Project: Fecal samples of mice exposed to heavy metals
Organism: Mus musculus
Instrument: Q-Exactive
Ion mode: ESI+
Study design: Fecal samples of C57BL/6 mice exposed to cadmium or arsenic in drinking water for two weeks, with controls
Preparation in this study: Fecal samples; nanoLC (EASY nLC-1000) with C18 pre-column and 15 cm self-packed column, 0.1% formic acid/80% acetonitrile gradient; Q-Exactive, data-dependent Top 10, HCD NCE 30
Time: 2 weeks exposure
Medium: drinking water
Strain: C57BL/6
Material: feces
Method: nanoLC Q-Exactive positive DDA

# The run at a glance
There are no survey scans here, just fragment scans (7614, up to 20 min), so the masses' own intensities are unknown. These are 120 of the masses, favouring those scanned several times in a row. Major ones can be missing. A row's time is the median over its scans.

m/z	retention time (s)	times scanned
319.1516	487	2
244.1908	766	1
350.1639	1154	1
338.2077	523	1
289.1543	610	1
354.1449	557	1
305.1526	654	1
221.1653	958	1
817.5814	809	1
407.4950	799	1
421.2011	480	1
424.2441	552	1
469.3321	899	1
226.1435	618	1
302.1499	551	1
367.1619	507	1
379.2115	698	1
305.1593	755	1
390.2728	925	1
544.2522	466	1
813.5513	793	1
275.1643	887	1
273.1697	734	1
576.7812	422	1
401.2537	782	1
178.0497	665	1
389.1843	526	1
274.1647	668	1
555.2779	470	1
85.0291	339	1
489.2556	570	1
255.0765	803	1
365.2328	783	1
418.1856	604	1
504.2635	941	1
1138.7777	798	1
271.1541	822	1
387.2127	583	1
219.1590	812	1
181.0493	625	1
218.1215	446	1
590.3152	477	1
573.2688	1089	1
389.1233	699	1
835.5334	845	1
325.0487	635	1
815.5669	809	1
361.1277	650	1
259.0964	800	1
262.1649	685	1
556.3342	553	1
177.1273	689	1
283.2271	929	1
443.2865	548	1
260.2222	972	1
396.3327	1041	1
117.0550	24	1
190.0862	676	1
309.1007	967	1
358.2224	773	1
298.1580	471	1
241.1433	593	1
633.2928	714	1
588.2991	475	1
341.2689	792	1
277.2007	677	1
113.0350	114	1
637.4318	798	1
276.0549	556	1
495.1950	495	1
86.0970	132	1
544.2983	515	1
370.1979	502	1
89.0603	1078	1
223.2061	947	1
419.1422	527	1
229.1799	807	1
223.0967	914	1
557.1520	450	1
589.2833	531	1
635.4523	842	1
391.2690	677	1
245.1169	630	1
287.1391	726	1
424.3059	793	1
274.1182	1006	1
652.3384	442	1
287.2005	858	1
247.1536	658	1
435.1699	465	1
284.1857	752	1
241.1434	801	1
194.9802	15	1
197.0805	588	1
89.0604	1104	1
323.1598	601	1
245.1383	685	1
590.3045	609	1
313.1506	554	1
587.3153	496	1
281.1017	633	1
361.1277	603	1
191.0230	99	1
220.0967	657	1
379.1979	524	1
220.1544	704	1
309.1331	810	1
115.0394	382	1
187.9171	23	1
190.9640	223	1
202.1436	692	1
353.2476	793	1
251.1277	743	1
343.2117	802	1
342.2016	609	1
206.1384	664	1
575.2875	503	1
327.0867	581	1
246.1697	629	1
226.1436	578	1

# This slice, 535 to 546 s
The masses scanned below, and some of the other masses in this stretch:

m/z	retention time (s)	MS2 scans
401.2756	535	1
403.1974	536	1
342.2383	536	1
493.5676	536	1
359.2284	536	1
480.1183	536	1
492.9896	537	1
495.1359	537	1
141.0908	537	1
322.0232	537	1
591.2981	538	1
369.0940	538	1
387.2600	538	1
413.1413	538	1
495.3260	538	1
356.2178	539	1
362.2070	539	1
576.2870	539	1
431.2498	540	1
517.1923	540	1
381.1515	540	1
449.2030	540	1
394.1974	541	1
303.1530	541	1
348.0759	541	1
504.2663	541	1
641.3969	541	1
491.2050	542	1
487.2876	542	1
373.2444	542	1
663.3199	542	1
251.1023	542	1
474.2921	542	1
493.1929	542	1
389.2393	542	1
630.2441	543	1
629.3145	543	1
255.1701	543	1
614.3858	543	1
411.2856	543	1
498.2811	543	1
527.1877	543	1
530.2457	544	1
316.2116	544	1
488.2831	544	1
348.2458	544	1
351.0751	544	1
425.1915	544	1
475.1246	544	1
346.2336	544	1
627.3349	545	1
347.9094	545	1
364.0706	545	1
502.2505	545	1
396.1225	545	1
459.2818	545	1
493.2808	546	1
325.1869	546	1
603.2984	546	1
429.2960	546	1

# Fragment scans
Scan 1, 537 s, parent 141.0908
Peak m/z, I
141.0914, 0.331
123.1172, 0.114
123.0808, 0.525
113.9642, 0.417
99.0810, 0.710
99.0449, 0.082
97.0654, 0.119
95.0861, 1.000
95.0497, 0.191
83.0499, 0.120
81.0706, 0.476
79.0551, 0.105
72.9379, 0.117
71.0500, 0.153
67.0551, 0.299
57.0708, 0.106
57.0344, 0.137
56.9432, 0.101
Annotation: Likely formula C8H12O2 ([M+H]+, ion C8H13O2+).
Fragment ions:
57.0344 = C3H5O+ (C5H8O lost)
57.0708 = C4H9+ (C4H4O2 lost)
67.0551 = C5H7+ (C3H6O2 lost)
71.0500 = C4H7O+ (C4H6O lost)
79.0551 = C6H7+ (C2H6O2 lost)
81.0706 = C6H9+ (C2H4O2 lost)
83.0499 = C5H7O+ (C3H6O lost)
95.0497 = C6H7O+ (C2H6O lost)
95.0861 = C7H11+ (CH2O2 lost)
97.0654 = C6H9O+ (C2H4O lost)
99.0449 = C5H7O2+ (C3H6 lost)
99.0810 = C6H11O+ (C2H2O lost)
123.0808 = C8H11O+ (H2O lost)
141.0914 = precursor

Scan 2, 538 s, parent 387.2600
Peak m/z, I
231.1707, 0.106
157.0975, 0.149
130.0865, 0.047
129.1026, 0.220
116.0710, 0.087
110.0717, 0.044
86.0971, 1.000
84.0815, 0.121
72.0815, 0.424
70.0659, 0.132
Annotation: Likely formula C18H34N4O5 ([M+H]+, ion C18H35N4O5+). Class: Polypeptides.
Fragment ions:
70.0659 = C4H8N+
72.0815 = C4H10N+
84.0815 = C5H10N+
86.0971 = C5H12N+
110.0717 = C5H8N3+
116.0710 = C5H10NO2+
129.1026 = C6H13N2O+
130.0865 = C6H12NO2+
157.0975 = C7H13N2O2+
231.1707 = C11H23N2O3+
Structure candidates for C18H34N4O5 [M+H]+, most likely first:
CCC(C)C(NC(=O)C(NC(=O)C(NC(=O)CN)C(C)C)C(C)C)C(=O)O (in silico) (0.08)
CC(C)CC(NC(=O)C(NC(=O)C(NC(=O)CN)C(C)C)C(C)C)C(=O)O (in silico) (0.03)
something else (0.89)

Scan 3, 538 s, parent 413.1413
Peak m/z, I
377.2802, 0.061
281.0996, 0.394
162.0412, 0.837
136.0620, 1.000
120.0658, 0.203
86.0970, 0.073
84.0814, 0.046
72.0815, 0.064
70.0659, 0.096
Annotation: Level 3: C15H20N6O8 | [M+H]+ | N6-Threonylcarbamoyladenosine or isomer | CC(O)C(NC(=O)Nc1ncnc2c1ncn2C1OC(CO)C(O)C1O)C(=O)O.
Fragment ions:
120.0658 = C4H10NO3+

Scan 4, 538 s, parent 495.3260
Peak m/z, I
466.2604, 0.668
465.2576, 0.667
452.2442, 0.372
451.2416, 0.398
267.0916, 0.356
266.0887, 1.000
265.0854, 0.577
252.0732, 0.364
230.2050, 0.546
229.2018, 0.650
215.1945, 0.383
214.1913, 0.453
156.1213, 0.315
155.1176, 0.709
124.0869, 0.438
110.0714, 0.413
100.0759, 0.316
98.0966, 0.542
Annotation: Low-mass fragments fit 124.0869 C6H10N3+, 110.0714 C5H8N3+, 98.0966 C6H12N+.

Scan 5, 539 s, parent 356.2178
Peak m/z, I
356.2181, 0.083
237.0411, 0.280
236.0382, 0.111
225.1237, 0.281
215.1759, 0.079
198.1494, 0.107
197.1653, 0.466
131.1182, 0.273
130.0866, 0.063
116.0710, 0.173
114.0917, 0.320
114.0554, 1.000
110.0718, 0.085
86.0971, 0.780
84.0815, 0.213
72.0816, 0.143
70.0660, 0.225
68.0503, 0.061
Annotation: Ion formula probably C17H30N3O5+. Another ion of the same compound would help confirm this.
Fragment ions:
68.0503 = C4H6N+
70.0660 = C4H8N+
72.0816 = C4H10N+
84.0815 = C5H10N+
86.0971 = C5H12N+
110.0718 = C5H8N3+
114.0554 = C5H8NO2+
114.0917 = C6H12NO+
116.0710 = C5H10NO2+
130.0866 = C6H12NO2+
131.1182 = C6H15N2O+
197.1653 = C11H21N2O+
198.1494 = C11H20NO2+
215.1759 = C11H23N2O2+
225.1237 = C11H17N2O3+
356.2181 = precursor

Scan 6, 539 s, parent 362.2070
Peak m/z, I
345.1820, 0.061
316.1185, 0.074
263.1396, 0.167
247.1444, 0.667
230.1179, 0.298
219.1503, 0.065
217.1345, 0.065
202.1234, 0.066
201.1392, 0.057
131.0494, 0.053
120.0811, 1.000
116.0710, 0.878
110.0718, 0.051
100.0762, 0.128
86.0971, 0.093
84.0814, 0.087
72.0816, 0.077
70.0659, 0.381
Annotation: Likely formula C19H27N3O4 ([M+H]+, ion C19H28N3O4+). Class: Carboxylic acids and derivatives.
Fragment ions:
70.0659 = C4H8N+
72.0816 = C4H10N+
84.0814 = C5H10N+
86.0971 = C5H12N+
100.0762 = C5H10NO+
110.0718 = C5H8N3+
116.0710 = C5H10NO2+
120.0811 = C8H10N+
131.0494 = C9H7O+
201.1392 = C13H17N2+
202.1234 = C13H16NO+
217.1345 = C13H17N2O+
219.1503 = C13H19N2O+
230.1179 = C14H16NO2+
247.1444 = C14H19N2O2+
263.1396 = C14H19N2O3+ (C5H9NO lost)
345.1820 = C19H25N2O4+ (NH3 lost)
Structure candidates for C19H27N3O4 [M+H]+, most likely first:
NCCCCC(=O)NC(Cc1ccccc1)C(=O)N1CCCC1C(=O)O (in silico) (0.17)
Val-Phe-Pro, CC(C)C(N)C(=O)NC(Cc1ccccc1)C(=O)N1CCCC1C(=O)O (0.04)
something else (0.79)

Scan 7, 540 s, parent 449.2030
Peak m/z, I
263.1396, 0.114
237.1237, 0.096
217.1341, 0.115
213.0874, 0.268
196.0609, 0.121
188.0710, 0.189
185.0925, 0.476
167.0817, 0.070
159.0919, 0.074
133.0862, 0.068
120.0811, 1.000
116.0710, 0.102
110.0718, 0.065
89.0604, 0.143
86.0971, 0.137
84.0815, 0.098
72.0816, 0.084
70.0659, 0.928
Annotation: Likely formula C21H28N4O7 ([M+H]+, ion C21H29N4O7+).
Fragment ions:
70.0659 = C4H8N+
72.0816 = C4H10N+
84.0815 = C5H10N+
86.0971 = C5H12N+
89.0604 = C4H9O2+
110.0718 = C5H8N3+
116.0710 = C5H10NO2+
120.0811 = C8H10N+
133.0862 = C6H13O3+
159.0919 = C10H11N2+
167.0817 = C8H11N2O2+
185.0925 = C8H13N2O3+
188.0710 = C11H10NO2+
196.0609 = C9H10NO4+
213.0874 = C9H13N2O4+
217.1341 = C13H17N2O+
237.1237 = C12H17N2O3+
263.1396 = C14H19N2O3+
Structure candidates for C21H28N4O7 [M+H]+, most likely first:
CC(NC(=O)C1CCCN1C(=O)C(N)CC(=O)O)C(=O)NC(Cc1ccccc1)C(=O)O (in silico) (0.18)
something else (0.82)

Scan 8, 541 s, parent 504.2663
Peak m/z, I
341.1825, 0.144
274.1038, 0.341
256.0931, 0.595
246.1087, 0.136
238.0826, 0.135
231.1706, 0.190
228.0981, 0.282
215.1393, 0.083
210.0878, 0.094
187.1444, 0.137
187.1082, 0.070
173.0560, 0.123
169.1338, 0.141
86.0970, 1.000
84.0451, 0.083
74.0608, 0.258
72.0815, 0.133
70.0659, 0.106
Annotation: Likely formula C21H37N5O9 ([M+H]+, ion C21H38N5O9+). Class: Polypeptides.
Fragment ions:
70.0659 = C4H8N+
72.0815 = C4H10N+
74.0608 = C3H8NO+
84.0451 = C4H6NO+
86.0970 = C5H12N+
169.1338 = C9H17N2O+
173.0560 = C6H9N2O4+
187.1082 = C8H15N2O3+
187.1444 = C9H19N2O2+
210.0878 = C9H12N3O3+
215.1393 = C10H19N2O3+
228.0981 = C9H14N3O4+
231.1706 = C11H23N2O3+
238.0826 = C10H12N3O4+
246.1087 = C9H16N3O5+
256.0931 = C10H14N3O5+
274.1038 = C10H16N3O6+

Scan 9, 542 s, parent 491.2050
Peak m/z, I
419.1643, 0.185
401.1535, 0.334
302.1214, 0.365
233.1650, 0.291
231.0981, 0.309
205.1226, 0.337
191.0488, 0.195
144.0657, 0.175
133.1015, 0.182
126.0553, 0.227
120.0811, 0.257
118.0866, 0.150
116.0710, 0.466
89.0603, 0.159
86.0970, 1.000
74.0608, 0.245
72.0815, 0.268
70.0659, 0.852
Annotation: Low-mass fragments fit 144.0657 C6H10NO3+, 133.1015 C10H13+, 120.0811 C8H10N+, 118.0866 C5H12NO2+, 116.0710 C5H10NO2+, 89.0603 C4H9O2+, 86.0970 C5H12N+, 74.0608 C3H8NO+, 72.0815 C4H10N+, 70.0659 C4H8N+.

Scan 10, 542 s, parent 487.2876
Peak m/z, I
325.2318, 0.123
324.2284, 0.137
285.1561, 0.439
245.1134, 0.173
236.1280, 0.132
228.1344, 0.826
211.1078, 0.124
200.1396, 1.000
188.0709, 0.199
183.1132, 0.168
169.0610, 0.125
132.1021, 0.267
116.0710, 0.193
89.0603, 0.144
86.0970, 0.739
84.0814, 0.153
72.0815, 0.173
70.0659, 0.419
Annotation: Ranked ion formulas (unconfirmed): C21H39N6O7+ 0.09. Low-mass fragments fit 169.0610 C7H9N2O3+, 116.0710 C5H10NO2+, 89.0603 C4H9O2+, 86.0970 C5H12N+, 84.0814 C5H10N+, 72.0815 C4H10N+, 70.0659 C4H8N+.

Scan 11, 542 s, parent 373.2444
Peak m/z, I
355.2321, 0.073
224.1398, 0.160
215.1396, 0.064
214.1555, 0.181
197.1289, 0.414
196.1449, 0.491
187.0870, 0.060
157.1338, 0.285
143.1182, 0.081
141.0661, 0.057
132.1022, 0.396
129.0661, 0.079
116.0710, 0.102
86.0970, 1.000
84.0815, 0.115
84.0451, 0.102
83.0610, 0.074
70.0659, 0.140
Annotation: [M+H]+ of C17H32N4O5; a weak lead is Gln-Leu-Ile, CCC(C)C(NC(=O)C(CC(C)C)NC(=O)C(N)CCC(N)=O)C(=O)O or something close to it. Class: Carboxylic acids and derivatives.
Fragment ions:
70.0659 = C4H8N+
83.0610 = C4H7N2+
84.0451 = C4H6NO+
84.0815 = C5H10N+
86.0970 = C5H12N+
116.0710 = C5H10NO2+
129.0661 = C5H9N2O2+
132.1022 = C6H14NO2+
141.0661 = C6H9N2O2+
143.1182 = C7H15N2O+
157.1338 = C8H17N2O+
187.0870 = C11H11N2O+
196.1449 = C10H18N3O+
197.1289 = C10H17N2O2+
214.1555 = C10H20N3O2+
215.1396 = C10H19N2O3+
224.1398 = C11H18N3O2+

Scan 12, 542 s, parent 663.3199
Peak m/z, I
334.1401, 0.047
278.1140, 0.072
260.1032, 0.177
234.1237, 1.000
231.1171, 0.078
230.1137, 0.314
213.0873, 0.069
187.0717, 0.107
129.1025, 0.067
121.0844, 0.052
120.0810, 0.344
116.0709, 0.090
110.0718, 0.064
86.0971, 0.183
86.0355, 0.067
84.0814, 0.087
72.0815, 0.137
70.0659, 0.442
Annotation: Low-mass fragments fit 120.0810 C8H10N+, 116.0709 C5H10NO2+, 86.0971 C5H12N+, 84.0814 C5H10N+, 72.0815 C4H10N+, 70.0659 C4H8N+.

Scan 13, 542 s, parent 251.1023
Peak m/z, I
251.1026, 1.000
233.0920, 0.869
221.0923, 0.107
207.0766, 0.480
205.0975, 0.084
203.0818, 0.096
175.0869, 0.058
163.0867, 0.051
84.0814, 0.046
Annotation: Composition C12H15N2O4+; not identified further.
Fragment ions:
84.0814 = C5H10N+
163.0867 = C9H11N2O+ (C3H4O3 lost)
175.0869 = C10H11N2O+ (C2H4O3 lost)
203.0818 = C11H11N2O2+ (CH4O2 lost)
205.0975 = C11H13N2O2+ (CH2O2 lost)
207.0766 = C10H11N2O3+ (C2H4O lost)
221.0923 = C11H13N2O3+ (CH2O lost)
233.0920 = C12H13N2O3+ (H2O lost)
251.1026 = precursor

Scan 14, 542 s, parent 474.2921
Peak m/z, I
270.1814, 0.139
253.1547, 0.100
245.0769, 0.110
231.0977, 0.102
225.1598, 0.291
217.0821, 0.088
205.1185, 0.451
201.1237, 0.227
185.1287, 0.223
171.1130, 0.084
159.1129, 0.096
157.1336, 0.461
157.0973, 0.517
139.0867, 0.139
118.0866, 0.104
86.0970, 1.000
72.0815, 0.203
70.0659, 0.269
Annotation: Likely formula C21H39N5O7 ([M+H]+, ion C21H40N5O7+).
Fragment ions:
70.0659 = C4H8N+
72.0815 = C4H10N+
86.0970 = C5H12N+
118.0866 = C5H12NO2+
139.0867 = C7H11N2O+
157.0973 = C7H13N2O2+
157.1336 = C8H17N2O+
159.1129 = C7H15N2O2+
171.1130 = C8H15N2O2+
185.1287 = C9H17N2O2+
201.1237 = C9H17N2O3+
205.1185 = C8H17N2O4+
217.0821 = C8H13N2O5+
225.1598 = C12H21N2O2+
231.0977 = C9H15N2O5+
245.0769 = C9H13N2O6+
253.1547 = C13H21N2O3+
270.1814 = C13H24N3O3+

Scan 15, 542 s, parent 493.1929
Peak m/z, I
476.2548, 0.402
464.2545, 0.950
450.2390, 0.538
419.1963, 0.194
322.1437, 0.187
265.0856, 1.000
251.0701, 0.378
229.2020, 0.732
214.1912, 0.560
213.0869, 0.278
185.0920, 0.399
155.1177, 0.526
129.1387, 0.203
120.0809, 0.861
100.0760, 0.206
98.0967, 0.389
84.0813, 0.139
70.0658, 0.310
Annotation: Low-mass fragments fit 129.1387 C7H17N2+, 120.0809 C8H10N+, 98.0967 C6H12N+, 84.0813 C5H10N+, 70.0658 C4H8N+.

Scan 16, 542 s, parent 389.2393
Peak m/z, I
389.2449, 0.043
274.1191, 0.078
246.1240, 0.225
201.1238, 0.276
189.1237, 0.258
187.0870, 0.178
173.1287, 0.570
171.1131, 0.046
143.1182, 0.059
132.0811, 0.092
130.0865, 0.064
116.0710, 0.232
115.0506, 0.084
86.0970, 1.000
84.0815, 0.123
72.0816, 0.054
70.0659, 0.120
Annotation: Likely formula C17H32N4O6 ([M+H]+, ion C17H33N4O6+). Class: Polypeptides.
Fragment ions:
70.0659 = C4H8N+
72.0816 = C4H10N+
84.0815 = C5H10N+
86.0970 = C5H12N+
115.0506 = C4H7N2O2+
116.0710 = C5H10NO2+
130.0865 = C6H12NO2+
132.0811 = C9H10N+
143.1182 = C7H15N2O+
171.1131 = C8H15N2O2+
173.1287 = C8H17N2O2+
187.0870 = C11H11N2O+
189.1237 = C8H17N2O3+
201.1238 = C9H17N2O3+
389.2449 = precursor

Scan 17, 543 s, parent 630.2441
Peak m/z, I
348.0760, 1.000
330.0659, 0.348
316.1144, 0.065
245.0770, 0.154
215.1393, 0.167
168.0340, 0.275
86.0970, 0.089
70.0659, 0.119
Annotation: Low-mass fragments fit 86.0970 C5H12N+, 70.0659 C4H8N+.

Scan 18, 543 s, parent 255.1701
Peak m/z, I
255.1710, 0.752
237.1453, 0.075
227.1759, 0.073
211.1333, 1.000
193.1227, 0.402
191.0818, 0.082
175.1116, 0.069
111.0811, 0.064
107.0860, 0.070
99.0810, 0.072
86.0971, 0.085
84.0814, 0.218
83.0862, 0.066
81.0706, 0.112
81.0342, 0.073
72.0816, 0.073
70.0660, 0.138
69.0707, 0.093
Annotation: Ion formula probably C13H23N2O3+. A better scan would help confirm this.
Fragment ions:
69.0707 = C5H9+
70.0660 = C4H8N+
72.0816 = C4H10N+
81.0342 = C5H5O+
81.0706 = C6H9+
83.0862 = C6H11+
84.0814 = C5H10N+
86.0971 = C5H12N+
99.0810 = C6H11O+
107.0860 = C8H11+
111.0811 = C7H11O+
175.1116 = C12H15O+
193.1227 = C12H17O2+ (CH6N2O lost)
211.1333 = C12H19O3+ (CH4N2 lost)
227.1759 = C12H23N2O2+ (CO lost)
255.1710 = precursor

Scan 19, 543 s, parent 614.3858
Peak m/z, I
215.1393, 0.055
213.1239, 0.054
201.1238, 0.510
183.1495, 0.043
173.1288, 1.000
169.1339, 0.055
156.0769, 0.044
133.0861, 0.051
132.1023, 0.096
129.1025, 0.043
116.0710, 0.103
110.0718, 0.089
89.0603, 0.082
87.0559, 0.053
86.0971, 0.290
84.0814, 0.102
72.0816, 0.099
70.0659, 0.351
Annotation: Low-mass fragments fit 116.0710 C5H10NO2+, 89.0603 C4H9O2+, 87.0559 C3H7N2O+, 86.0971 C5H12N+, 84.0814 C5H10N+, 72.0816 C4H10N+, 70.0659 C4H8N+.

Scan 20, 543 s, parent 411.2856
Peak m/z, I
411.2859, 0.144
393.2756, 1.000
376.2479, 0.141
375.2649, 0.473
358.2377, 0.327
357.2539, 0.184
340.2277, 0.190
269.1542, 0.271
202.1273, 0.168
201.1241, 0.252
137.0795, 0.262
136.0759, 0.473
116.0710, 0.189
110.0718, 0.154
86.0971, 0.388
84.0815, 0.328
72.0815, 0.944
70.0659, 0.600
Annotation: Composition C22H39N2O5+; not identified further.
Fragment ions:
70.0659 = C4H8N+
72.0815 = C4H10N+
84.0815 = C5H10N+
86.0971 = C5H12N+
116.0710 = C5H10NO2+
136.0759 = C8H10NO+
201.1241 = C9H17N2O3+
340.2277 = C22H30NO2+
357.2539 = C22H33N2O2+ (3 H2O lost)
358.2377 = C22H32NO3+ (2 H2O + NH3 lost)
375.2649 = C22H35N2O3+ (2 H2O lost)
376.2479 = C22H34NO4+ (H2O + NH3 lost)
393.2756 = C22H37N2O4+ (H2O lost)
411.2859 = precursor

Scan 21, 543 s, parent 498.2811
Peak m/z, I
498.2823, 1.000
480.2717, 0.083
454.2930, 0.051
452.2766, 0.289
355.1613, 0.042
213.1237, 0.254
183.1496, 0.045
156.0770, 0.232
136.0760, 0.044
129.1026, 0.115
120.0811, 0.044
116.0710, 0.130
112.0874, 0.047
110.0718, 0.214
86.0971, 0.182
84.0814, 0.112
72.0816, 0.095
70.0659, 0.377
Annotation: Ranked ion formulas (unconfirmed): C24H40N3O8+ 0.66. If right, neutral C24H39N3O8, [M+H]+. If C24H40N3O8+: peaks explained: 480.2717 C24H38N3O7+, 454.2930 C23H40N3O6+, 452.2766 C23H38N3O6+, 213.1237 C10H17N2O3+, 183.1496 C10H19N2O+, 156.0770 C6H10N3O2+, 136.0760 C8H10NO+, 129.1026 C6H13N2O+, 120.0811 C8H10N+, 116.0710 C5H10NO2+, 112.0874 C5H10N3+, 110.0718 C5H8N3+, 86.0971 C5H12N+, 84.0814 C5H10N+, 72.0816 C4H10N+, 70.0659 C4H8N+. Mass differences fit H2O to 480.2717, CO2 to 454.2930, CH2O2 to 452.2766.

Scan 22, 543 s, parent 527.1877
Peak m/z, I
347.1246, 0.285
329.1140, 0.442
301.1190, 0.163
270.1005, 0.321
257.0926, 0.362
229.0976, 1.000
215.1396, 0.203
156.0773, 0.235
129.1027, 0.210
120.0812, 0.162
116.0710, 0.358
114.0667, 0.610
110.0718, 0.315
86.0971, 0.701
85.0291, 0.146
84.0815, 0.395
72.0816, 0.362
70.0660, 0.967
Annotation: Ion formula probably C19H35N4O9S2+. A better scan would help confirm this.
Fragment ions:
70.0660 = C4H8N+
72.0816 = C4H10N+
84.0815 = C5H10N+
85.0291 = C4H5O2+
86.0971 = C5H12N+
110.0718 = C5H8N3+
114.0667 = C4H8N3O+
116.0710 = C5H10NO2+
120.0812 = C8H10N+
129.1027 = C6H13N2O+
156.0773 = C6H10N3O2+
215.1396 = C10H19N2O3+

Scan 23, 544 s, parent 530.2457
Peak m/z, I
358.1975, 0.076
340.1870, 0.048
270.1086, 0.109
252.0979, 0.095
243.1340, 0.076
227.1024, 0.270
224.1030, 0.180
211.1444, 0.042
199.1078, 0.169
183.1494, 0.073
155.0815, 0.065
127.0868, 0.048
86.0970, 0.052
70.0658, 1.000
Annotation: Likely formula C22H35N5O10 ([M+H]+, ion C22H36N5O10+). Class: Polypeptides.
Fragment ions:
70.0658 = C4H8N+
86.0970 = C5H12N+
127.0868 = C6H11N2O+
155.0815 = C7H11N2O2+
183.1494 = C10H19N2O+
199.1078 = C9H15N2O3+
211.1444 = C11H19N2O2+
224.1030 = C10H14N3O3+
243.1340 = C11H19N2O4+
252.0979 = C11H14N3O4+
270.1086 = C11H16N3O5+
340.1870 = C16H26N3O5+
358.1975 = C16H28N3O6+

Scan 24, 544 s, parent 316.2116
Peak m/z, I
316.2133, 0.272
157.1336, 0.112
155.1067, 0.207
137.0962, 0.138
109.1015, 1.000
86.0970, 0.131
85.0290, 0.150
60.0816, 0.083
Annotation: Tentatively the lipid CAR 9:1;O (C16H29NO5, [M+H]+).
Fragment ions:
60.0816 = C3H10N+
85.0290 = C4H5O2+
86.0970 = C5H12N+
109.1015 = C8H13+
137.0962 = C9H13O+
155.1067 = C9H15O2+
316.2133 = precursor

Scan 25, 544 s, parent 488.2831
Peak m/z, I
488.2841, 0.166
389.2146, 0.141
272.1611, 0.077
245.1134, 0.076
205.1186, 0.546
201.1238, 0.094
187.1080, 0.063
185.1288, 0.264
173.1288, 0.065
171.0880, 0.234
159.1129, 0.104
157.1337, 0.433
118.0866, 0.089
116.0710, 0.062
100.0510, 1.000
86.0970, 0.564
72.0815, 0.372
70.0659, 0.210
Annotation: Low-mass fragments fit 171.0880 C6H11N4O2+, 118.0866 C5H12NO2+, 116.0710 C5H10NO2+, 86.0970 C5H12N+, 72.0815 C4H10N+, 70.0659 C4H8N+.

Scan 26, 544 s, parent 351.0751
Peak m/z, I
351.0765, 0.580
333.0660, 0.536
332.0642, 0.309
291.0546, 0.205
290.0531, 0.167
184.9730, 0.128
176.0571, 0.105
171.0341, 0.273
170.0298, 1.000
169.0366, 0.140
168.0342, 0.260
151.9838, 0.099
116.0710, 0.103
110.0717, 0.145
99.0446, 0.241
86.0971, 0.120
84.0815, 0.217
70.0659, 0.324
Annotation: Mass differences fit H2O to 333.0660, C2H4O2 to 291.0546. Low-mass fragments fit 116.0710 C5H10NO2+, 99.0446 C5H7O2+, 86.0971 C5H12N+, 84.0815 C5H10N+, 70.0659 C4H8N+.

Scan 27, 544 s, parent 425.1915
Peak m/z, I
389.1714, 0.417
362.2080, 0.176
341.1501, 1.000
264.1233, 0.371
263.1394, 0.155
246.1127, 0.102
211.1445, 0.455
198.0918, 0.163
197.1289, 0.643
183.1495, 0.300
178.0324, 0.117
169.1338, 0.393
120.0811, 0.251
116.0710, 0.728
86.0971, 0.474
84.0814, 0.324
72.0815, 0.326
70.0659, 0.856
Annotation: Likely formula C20H28N2O8 ([M+H]+, ion C20H29N2O8+). Class: Carboxylic acids and derivatives.
Fragment ions:
70.0659 = C4H8N+
72.0815 = C4H10N+
84.0814 = C5H10N+
86.0971 = C5H12N+
116.0710 = C5H10NO2+
120.0811 = C8H10N+
169.1338 = C9H17N2O+
183.1495 = C10H19N2O+
197.1289 = C10H17N2O2+
198.0918 = C13H12NO+
211.1445 = C11H19N2O2+
246.1127 = C14H16NO3+
263.1394 = C14H19N2O3+
264.1233 = C14H18NO4+
341.1501 = C19H21N2O4+
389.1714 = C20H25N2O6+ (2 H2O lost)
Structure candidates for C20H28N2O8 [M+H]+, most likely first:
O=C(CNC(Cc1ccccc1)C(=O)N1CCCC1C(=O)O)C(O)C(O)C(O)CO (in silico) (0.12)
O=C(O)C1CCCN1C(=O)C(Cc1ccccc1)NCC1(O)OC(CO)C(O)C1O (in silico) (0.04)
something else (0.84)

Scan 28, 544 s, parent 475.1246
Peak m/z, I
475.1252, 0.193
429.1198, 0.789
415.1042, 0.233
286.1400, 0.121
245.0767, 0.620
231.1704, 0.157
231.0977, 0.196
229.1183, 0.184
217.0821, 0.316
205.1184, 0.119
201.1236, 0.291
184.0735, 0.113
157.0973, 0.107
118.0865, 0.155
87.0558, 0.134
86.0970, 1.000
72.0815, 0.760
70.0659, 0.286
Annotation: Ranked ion formulas (unconfirmed): C24H19N4O7+ 0.42; C16H23N6O9S+ 0.28. Mass differences fit CH2O2 to 429.1198, C2H4O2 to 415.1042. Low-mass fragments fit 118.0865 C5H12NO2+, 87.0558 C3H7N2O+, 86.0970 C5H12N+, 72.0815 C4H10N+, 70.0659 C4H8N+.

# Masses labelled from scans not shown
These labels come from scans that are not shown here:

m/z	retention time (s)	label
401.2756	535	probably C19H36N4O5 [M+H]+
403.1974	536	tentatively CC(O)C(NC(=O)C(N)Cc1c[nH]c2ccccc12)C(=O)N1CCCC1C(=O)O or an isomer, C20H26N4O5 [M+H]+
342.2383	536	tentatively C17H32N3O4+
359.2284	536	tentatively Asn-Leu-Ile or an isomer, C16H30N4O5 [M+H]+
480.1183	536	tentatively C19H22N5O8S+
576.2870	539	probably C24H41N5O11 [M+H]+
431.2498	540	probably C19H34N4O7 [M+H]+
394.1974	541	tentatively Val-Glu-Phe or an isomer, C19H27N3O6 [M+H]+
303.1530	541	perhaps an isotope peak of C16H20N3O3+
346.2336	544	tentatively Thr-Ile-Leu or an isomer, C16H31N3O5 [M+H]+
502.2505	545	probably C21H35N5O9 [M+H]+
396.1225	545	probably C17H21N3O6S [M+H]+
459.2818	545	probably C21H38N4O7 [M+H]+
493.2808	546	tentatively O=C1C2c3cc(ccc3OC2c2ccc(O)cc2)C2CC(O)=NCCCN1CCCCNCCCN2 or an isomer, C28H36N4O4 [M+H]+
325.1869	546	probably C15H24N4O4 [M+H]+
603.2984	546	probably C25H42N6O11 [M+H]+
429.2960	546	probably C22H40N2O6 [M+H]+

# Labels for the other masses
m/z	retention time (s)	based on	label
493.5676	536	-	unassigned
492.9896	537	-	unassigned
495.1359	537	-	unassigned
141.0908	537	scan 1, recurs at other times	probably C8H12O2 [M+H]+ (perhaps background, or a peak's tail)
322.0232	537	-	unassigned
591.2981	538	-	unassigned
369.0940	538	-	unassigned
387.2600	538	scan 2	probably C18H34N4O5 [M+H]+
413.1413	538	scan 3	tentatively N6-Threonylcarbamoyladenosine or an isomer, C15H20N6O8 [M+H]+
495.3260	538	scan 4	unassigned
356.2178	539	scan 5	tentatively C17H30N3O5+
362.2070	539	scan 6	probably C19H27N3O4 [M+H]+
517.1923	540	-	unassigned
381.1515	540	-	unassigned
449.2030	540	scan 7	probably C21H28N4O7 [M+H]+
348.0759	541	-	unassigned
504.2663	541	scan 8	probably C21H37N5O9 [M+H]+
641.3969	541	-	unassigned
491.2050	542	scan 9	unassigned
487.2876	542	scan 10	unassigned
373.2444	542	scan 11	tentatively Gln-Leu-Ile or an isomer, C17H32N4O5 [M+H]+
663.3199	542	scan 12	unassigned
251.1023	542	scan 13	C12H15N2O4+
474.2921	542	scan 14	probably C21H39N5O7 [M+H]+
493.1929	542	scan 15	unassigned
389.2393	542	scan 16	probably C17H32N4O6 [M+H]+
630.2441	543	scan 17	unassigned
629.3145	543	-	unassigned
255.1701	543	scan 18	tentatively C13H23N2O3+
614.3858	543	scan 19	unassigned
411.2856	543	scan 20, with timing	probably [M+H-H2O]+ of the molecule that gives 429.2960 (C22H40N2O6)
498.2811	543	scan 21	unassigned
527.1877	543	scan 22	tentatively C19H35N4O9S2+
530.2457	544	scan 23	probably C22H35N5O10 [M+H]+
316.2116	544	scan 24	tentatively CAR 9:1;O, C16H29NO5 [M+H]+
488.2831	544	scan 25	unassigned
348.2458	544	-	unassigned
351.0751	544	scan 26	unassigned
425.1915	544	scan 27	probably C20H28N2O8 [M+H]+
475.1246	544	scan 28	unassigned
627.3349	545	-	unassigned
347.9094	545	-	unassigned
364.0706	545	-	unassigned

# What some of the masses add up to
- At 546 s, 2 masses probably come from one molecule, C22H40N2O6: 429.2960 [M+H]+ and 411.2856 [M+H-H2O]+.